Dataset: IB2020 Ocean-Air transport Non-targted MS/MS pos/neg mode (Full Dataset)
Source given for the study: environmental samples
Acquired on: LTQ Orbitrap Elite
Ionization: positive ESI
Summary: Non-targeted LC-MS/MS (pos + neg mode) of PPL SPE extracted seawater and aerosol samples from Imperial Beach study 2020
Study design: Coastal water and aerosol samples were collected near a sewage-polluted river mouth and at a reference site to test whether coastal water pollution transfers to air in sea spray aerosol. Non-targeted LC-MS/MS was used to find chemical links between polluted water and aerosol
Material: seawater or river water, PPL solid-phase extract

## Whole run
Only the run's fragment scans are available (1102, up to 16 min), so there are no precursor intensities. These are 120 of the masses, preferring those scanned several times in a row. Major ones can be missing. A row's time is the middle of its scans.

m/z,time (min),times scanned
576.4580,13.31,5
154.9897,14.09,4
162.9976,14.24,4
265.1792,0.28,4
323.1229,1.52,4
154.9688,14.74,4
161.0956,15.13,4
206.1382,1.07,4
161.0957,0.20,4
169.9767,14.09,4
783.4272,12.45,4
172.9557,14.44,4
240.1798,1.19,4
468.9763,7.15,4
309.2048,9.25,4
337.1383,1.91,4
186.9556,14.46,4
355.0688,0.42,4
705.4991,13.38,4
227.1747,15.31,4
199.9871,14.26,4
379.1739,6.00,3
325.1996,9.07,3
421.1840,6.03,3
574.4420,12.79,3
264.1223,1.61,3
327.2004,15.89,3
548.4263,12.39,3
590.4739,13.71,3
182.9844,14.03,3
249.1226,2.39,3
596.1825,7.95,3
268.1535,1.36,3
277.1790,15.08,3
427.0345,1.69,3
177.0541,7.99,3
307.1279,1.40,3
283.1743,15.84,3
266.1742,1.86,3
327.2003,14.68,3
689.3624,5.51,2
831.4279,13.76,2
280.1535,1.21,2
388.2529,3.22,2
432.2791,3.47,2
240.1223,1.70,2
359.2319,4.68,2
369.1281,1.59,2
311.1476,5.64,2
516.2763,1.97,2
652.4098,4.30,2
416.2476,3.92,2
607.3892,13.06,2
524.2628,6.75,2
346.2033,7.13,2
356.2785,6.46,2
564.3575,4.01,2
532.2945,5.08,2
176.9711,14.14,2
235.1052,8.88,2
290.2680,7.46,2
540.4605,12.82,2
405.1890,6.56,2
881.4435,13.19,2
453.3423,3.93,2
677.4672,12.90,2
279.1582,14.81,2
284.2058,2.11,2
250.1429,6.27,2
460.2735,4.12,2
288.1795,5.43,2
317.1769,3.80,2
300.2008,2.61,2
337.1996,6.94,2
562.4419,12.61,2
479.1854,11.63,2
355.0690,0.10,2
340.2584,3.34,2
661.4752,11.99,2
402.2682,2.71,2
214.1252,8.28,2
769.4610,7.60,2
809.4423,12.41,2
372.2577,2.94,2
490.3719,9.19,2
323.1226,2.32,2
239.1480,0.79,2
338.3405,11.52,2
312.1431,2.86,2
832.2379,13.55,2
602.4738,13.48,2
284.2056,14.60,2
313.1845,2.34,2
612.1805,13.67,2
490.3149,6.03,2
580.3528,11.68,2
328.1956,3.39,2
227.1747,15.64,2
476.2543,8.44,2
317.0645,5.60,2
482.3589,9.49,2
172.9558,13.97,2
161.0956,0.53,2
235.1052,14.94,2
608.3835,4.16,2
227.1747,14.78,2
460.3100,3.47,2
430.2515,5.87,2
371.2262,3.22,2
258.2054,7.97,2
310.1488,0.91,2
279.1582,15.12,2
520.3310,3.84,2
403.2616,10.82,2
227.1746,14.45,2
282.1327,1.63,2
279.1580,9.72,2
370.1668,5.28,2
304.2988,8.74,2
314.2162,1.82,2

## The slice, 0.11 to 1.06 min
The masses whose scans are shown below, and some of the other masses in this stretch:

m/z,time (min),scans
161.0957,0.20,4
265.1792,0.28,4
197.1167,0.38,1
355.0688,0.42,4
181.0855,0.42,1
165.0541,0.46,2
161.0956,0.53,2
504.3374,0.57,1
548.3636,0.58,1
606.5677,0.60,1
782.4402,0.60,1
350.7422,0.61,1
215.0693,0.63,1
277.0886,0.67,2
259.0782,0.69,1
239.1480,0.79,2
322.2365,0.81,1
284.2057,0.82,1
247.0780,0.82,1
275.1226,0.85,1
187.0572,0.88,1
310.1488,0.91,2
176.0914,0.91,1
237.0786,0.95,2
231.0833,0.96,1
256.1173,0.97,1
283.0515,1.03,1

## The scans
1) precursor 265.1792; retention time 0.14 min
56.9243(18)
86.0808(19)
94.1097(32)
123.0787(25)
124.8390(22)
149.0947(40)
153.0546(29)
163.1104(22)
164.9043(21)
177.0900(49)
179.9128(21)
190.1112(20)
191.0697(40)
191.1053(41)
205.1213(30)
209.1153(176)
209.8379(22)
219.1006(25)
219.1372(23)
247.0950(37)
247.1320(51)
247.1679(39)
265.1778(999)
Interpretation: Likely formula C16H24O3 ([M+H]+, ion C16H25O3+).
Fragment ions:
265.1778 C16H25O3+ precursor
247.1679 C16H23O2+ (H2O lost)
219.1372 C14H19O2+ (C2H6O lost)
209.1153 C12H17O3+ (C4H8 lost)
205.1213 C13H17O2+ (C3H8O lost)
191.1053 C12H15O2+ (C4H10O lost)
177.0900 C11H13O2+ (C5H12O lost)
163.1104 C11H15O+ (C5H10O2 lost)
149.0947 C10H13O+ (C6H12O2 lost)
123.0787 C8H11O+ (C8H14O2 lost)

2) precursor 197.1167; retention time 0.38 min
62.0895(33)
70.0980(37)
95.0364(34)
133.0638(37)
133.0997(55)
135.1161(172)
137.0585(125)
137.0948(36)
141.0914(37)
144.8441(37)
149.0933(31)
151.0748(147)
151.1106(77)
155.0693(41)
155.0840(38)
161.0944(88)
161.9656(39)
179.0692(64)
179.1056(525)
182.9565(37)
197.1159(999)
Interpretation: [M+H]+ of C11H16O3; probably Loliolide, CC1(C)CC(O)CC2(C)OC(=O)C=C12 or a near isomer.
Fragment ions:
197.1159 C11H17O3+ precursor
179.1056 C11H15O2+ (H2O lost)
161.0944 C11H13O+ (2 H2O lost)
155.0693 C8H11O3+ (C3H6 lost)
151.1106 C10H15O+ (CH2O2 lost)
151.0748 C9H11O2+ (C2H6O lost)
137.0948 C9H13O+ (C2H4O2 lost)
137.0585 C8H9O2+ (C3H8O lost)
135.1161 C10H15+ (CH2O3 lost)
133.0997 C10H13+ (CH2O2 + H2O lost)
133.0638 C9H9O+
Chance of each structure for C11H16O3 [M+H]+:
Loliolide, CC1(C)CC(O)CC2(C)OC(=O)C=C12 (0.44)
none of these (0.56)

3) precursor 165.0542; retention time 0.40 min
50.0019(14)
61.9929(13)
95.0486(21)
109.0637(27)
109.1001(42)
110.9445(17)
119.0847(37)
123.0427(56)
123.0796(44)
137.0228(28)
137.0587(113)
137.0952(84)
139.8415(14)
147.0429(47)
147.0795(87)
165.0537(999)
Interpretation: Ion formula probably C9H9O3+.

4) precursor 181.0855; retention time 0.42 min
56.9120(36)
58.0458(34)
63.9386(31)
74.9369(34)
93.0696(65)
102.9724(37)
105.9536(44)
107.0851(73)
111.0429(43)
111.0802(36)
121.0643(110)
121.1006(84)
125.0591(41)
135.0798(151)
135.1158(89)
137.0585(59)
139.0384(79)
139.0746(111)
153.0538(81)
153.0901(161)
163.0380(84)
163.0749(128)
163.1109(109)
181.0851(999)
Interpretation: Likely formula C10H12O3 ([M+H]+, ion C10H13O3+).
Fragment ions:
181.0851 C10H13O3+ precursor
163.0749 C10H11O2+ (H2O lost)
153.0901 C9H13O2+ (CO lost)
153.0538 C8H9O3+ (C2H4 lost)
139.0746 C8H11O2+ (C2H2O lost)
139.0384 C7H7O3+ (C3H6 lost)
137.0585 C8H9O2+ (C2H4O lost)
135.0798 C9H11O+ (CH2O2 lost)
125.0591 C7H9O2+ (C3H4O lost)
121.0643 C8H9O+ (C2H4O2 lost)
111.0802 C7H11O+ (C3H2O2 lost)
111.0429 C6H7O2+ (C4H6O lost)
107.0851 C8H11+ (C2H2O3 lost)
93.0696 C7H9+ (C3H4O3 lost)

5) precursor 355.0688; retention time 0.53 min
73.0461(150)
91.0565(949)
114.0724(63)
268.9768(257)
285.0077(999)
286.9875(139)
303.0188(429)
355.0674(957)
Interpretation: Likely siloxane background ion.

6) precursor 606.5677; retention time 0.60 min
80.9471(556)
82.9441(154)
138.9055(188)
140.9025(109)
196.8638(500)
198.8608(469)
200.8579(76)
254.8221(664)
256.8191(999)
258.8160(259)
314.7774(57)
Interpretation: Likely inorganic or metal-containing ion.

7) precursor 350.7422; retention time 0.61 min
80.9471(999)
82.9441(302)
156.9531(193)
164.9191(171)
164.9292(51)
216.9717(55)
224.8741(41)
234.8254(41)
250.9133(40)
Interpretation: Likely inorganic or metal-containing ion.

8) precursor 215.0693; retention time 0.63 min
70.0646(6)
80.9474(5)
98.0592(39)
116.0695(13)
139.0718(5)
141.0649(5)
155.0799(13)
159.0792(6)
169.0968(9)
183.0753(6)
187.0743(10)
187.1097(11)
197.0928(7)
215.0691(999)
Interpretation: Neutral losses: CO to 187.0743. Fragments with one fitting formula: 155.0799 C7H11N2O2+, 98.0592 C5H8NO+, 70.0646 C4H8N+.

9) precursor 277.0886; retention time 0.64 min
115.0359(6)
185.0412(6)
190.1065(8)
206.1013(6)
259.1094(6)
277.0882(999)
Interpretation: Ion formula probably C9H18NaO8+.

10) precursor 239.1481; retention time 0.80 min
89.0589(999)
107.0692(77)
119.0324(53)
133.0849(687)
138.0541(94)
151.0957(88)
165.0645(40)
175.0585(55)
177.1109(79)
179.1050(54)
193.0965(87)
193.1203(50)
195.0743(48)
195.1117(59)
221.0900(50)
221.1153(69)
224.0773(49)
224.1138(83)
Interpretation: Likely formula C10H22O6 ([M+H]+, ion C10H23O6+). This scan alone may not settle the call.
Fragment ions:
177.1109 C8H17O4+ (C2H6O2 lost)
151.0957 C6H15O4+ (C4H8O2 lost)
133.0849 C6H13O3+ (C4H10O3 lost)
119.0324 C4H7O4+
107.0692 C4H11O3+ (C6H12O3 lost)
89.0589 C4H9O2+ (C6H14O4 lost)
Chance of each structure for C10H22O6 [M+H]+:
pentaethylene glycol, OCCOCCOCCOCCOCCO (0.39)
none of these (0.61)

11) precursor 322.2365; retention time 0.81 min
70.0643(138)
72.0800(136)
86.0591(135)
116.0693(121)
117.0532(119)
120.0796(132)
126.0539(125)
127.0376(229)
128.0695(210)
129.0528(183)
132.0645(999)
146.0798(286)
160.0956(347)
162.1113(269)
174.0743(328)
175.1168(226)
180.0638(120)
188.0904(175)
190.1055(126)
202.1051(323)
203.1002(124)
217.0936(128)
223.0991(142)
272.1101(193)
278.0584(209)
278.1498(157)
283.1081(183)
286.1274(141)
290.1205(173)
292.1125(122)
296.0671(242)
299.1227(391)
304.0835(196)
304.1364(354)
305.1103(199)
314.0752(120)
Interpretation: Ion formula C19H32NO3+; adduct and structure open. This scan alone may not settle the call.

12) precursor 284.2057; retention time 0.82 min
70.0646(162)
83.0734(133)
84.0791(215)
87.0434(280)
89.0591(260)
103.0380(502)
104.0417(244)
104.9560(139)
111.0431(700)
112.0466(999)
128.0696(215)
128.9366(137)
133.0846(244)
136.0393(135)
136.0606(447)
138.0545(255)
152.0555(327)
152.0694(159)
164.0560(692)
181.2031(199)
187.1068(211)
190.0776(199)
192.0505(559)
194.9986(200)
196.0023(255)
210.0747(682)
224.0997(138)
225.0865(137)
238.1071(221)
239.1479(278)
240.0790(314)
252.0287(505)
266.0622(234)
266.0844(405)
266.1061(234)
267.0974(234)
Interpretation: Ion formula C12H30NO6+; adduct and structure open. This scan alone may not settle the call.

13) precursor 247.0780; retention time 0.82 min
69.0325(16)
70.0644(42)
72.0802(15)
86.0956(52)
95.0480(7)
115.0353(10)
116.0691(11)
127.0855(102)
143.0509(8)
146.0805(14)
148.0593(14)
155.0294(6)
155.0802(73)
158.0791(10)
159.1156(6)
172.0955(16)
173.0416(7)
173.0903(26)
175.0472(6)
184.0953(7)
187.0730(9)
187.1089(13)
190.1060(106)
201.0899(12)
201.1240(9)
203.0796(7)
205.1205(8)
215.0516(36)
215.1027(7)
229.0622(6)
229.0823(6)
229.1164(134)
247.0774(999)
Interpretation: Neutral losses: CH4O to 215.0516. Fragments with one fitting formula: 173.0903 C7H13N2O3+, 155.0802 C7H11N2O2+, 127.0855 C6H11N2O+, 95.0480 C6H7O+, 72.0802 C4H10N+, 70.0644 C4H8N+, 69.0325 C4H5O+. Often a marker: 70.0644 (proline immonium); isomers are possible.

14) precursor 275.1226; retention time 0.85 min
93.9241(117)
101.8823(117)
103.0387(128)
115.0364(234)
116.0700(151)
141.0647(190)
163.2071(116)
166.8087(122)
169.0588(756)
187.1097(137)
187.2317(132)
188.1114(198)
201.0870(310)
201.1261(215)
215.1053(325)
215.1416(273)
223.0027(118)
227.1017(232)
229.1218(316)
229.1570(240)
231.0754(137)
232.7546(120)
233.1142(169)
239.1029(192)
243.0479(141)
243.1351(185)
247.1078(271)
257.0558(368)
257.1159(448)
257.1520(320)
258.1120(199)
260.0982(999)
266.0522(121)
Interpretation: Ion formula probably C11H19N2O6+.

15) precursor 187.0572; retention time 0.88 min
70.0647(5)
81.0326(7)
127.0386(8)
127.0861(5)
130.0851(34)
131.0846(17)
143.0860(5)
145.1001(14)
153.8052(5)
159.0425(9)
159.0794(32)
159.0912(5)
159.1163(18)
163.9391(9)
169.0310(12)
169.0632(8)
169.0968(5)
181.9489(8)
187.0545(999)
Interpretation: Likely inorganic or metal-containing ion. This scan alone may not settle the call.

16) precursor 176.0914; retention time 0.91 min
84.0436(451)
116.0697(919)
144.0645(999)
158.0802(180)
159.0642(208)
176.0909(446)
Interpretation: [M+H]+ of C7H13NO4; best candidate, uncertain: dimethyl 2-aminopentanedioate, COC(=O)CCC(N)C(=O)OC. Likely class: Carboxylic acids and derivatives.
Fragment ions:
176.0909 C7H14NO4+ precursor
159.0642 C7H11O4+ (NH3 lost)
158.0802 C7H12NO3+ (H2O lost)
144.0645 C6H10NO3+ (CH4O lost)
116.0697 C5H10NO2+ (C2H4O2 lost)
84.0436 C4H6NO+ (C3H8O3 lost)
Chance of each structure for C7H13NO4 [M+H]+:
dimethyl 2-aminopentanedioate, COC(=O)CCC(N)C(=O)OC (0.70)
none of these (0.30)

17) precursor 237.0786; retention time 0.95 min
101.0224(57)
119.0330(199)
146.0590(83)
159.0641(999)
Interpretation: Fragments with one fitting formula: 159.0641 C7H11O4+, 119.0330 C4H7O4+, 101.0224 C4H5O3+. Candidate ion formulas, none certain: C9H17O5S+ 0.48.

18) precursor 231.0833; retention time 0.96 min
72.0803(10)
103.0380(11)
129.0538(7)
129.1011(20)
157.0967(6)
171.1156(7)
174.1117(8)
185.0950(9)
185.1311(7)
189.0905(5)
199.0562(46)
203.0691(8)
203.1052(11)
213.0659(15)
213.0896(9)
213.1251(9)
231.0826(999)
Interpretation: Neutral losses: CH4O to 199.0562. Fragments with one fitting formula: 171.1156 C13H15+, 103.0380 C4H7O3+, 72.0803 C4H10N+.

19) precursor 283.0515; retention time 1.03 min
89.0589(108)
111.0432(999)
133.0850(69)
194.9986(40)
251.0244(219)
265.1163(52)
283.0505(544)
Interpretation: Neutral losses: CH4O to 251.0244. Fragments with one fitting formula: 89.0589 C4H9O2+.

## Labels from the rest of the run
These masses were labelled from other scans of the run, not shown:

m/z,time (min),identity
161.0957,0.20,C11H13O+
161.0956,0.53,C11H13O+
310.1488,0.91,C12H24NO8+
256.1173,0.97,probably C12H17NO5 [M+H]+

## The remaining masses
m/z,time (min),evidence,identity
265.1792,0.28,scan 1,probably C16H24O3 [M+H]+
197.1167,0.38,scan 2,"likely Loliolide or an isomer, C11H16O3 [M+H]+"
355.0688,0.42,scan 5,probably a siloxane background ion
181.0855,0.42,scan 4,probably C10H12O3 [M+H]+
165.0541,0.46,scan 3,tentatively C9H9O3+
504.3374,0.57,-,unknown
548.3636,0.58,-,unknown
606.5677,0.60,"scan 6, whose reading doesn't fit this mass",unknown
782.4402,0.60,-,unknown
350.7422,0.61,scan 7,probably an inorganic or metal-containing ion
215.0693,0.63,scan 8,unknown
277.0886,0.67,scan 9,tentatively C9H18NaO8+
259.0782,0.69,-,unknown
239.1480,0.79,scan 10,probably C10H22O6 [M+H]+
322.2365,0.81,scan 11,probably C19H32NO3+
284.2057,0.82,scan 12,probably C12H30NO6+
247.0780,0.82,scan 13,unknown
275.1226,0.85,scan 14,tentatively C11H19N2O6+
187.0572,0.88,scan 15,probably an inorganic or metal-containing ion
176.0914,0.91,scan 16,"tentatively dimethyl 2-aminopentanedioate, C7H13NO4 [M+H]+"
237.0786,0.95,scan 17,unknown
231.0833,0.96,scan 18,unknown
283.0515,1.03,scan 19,unknown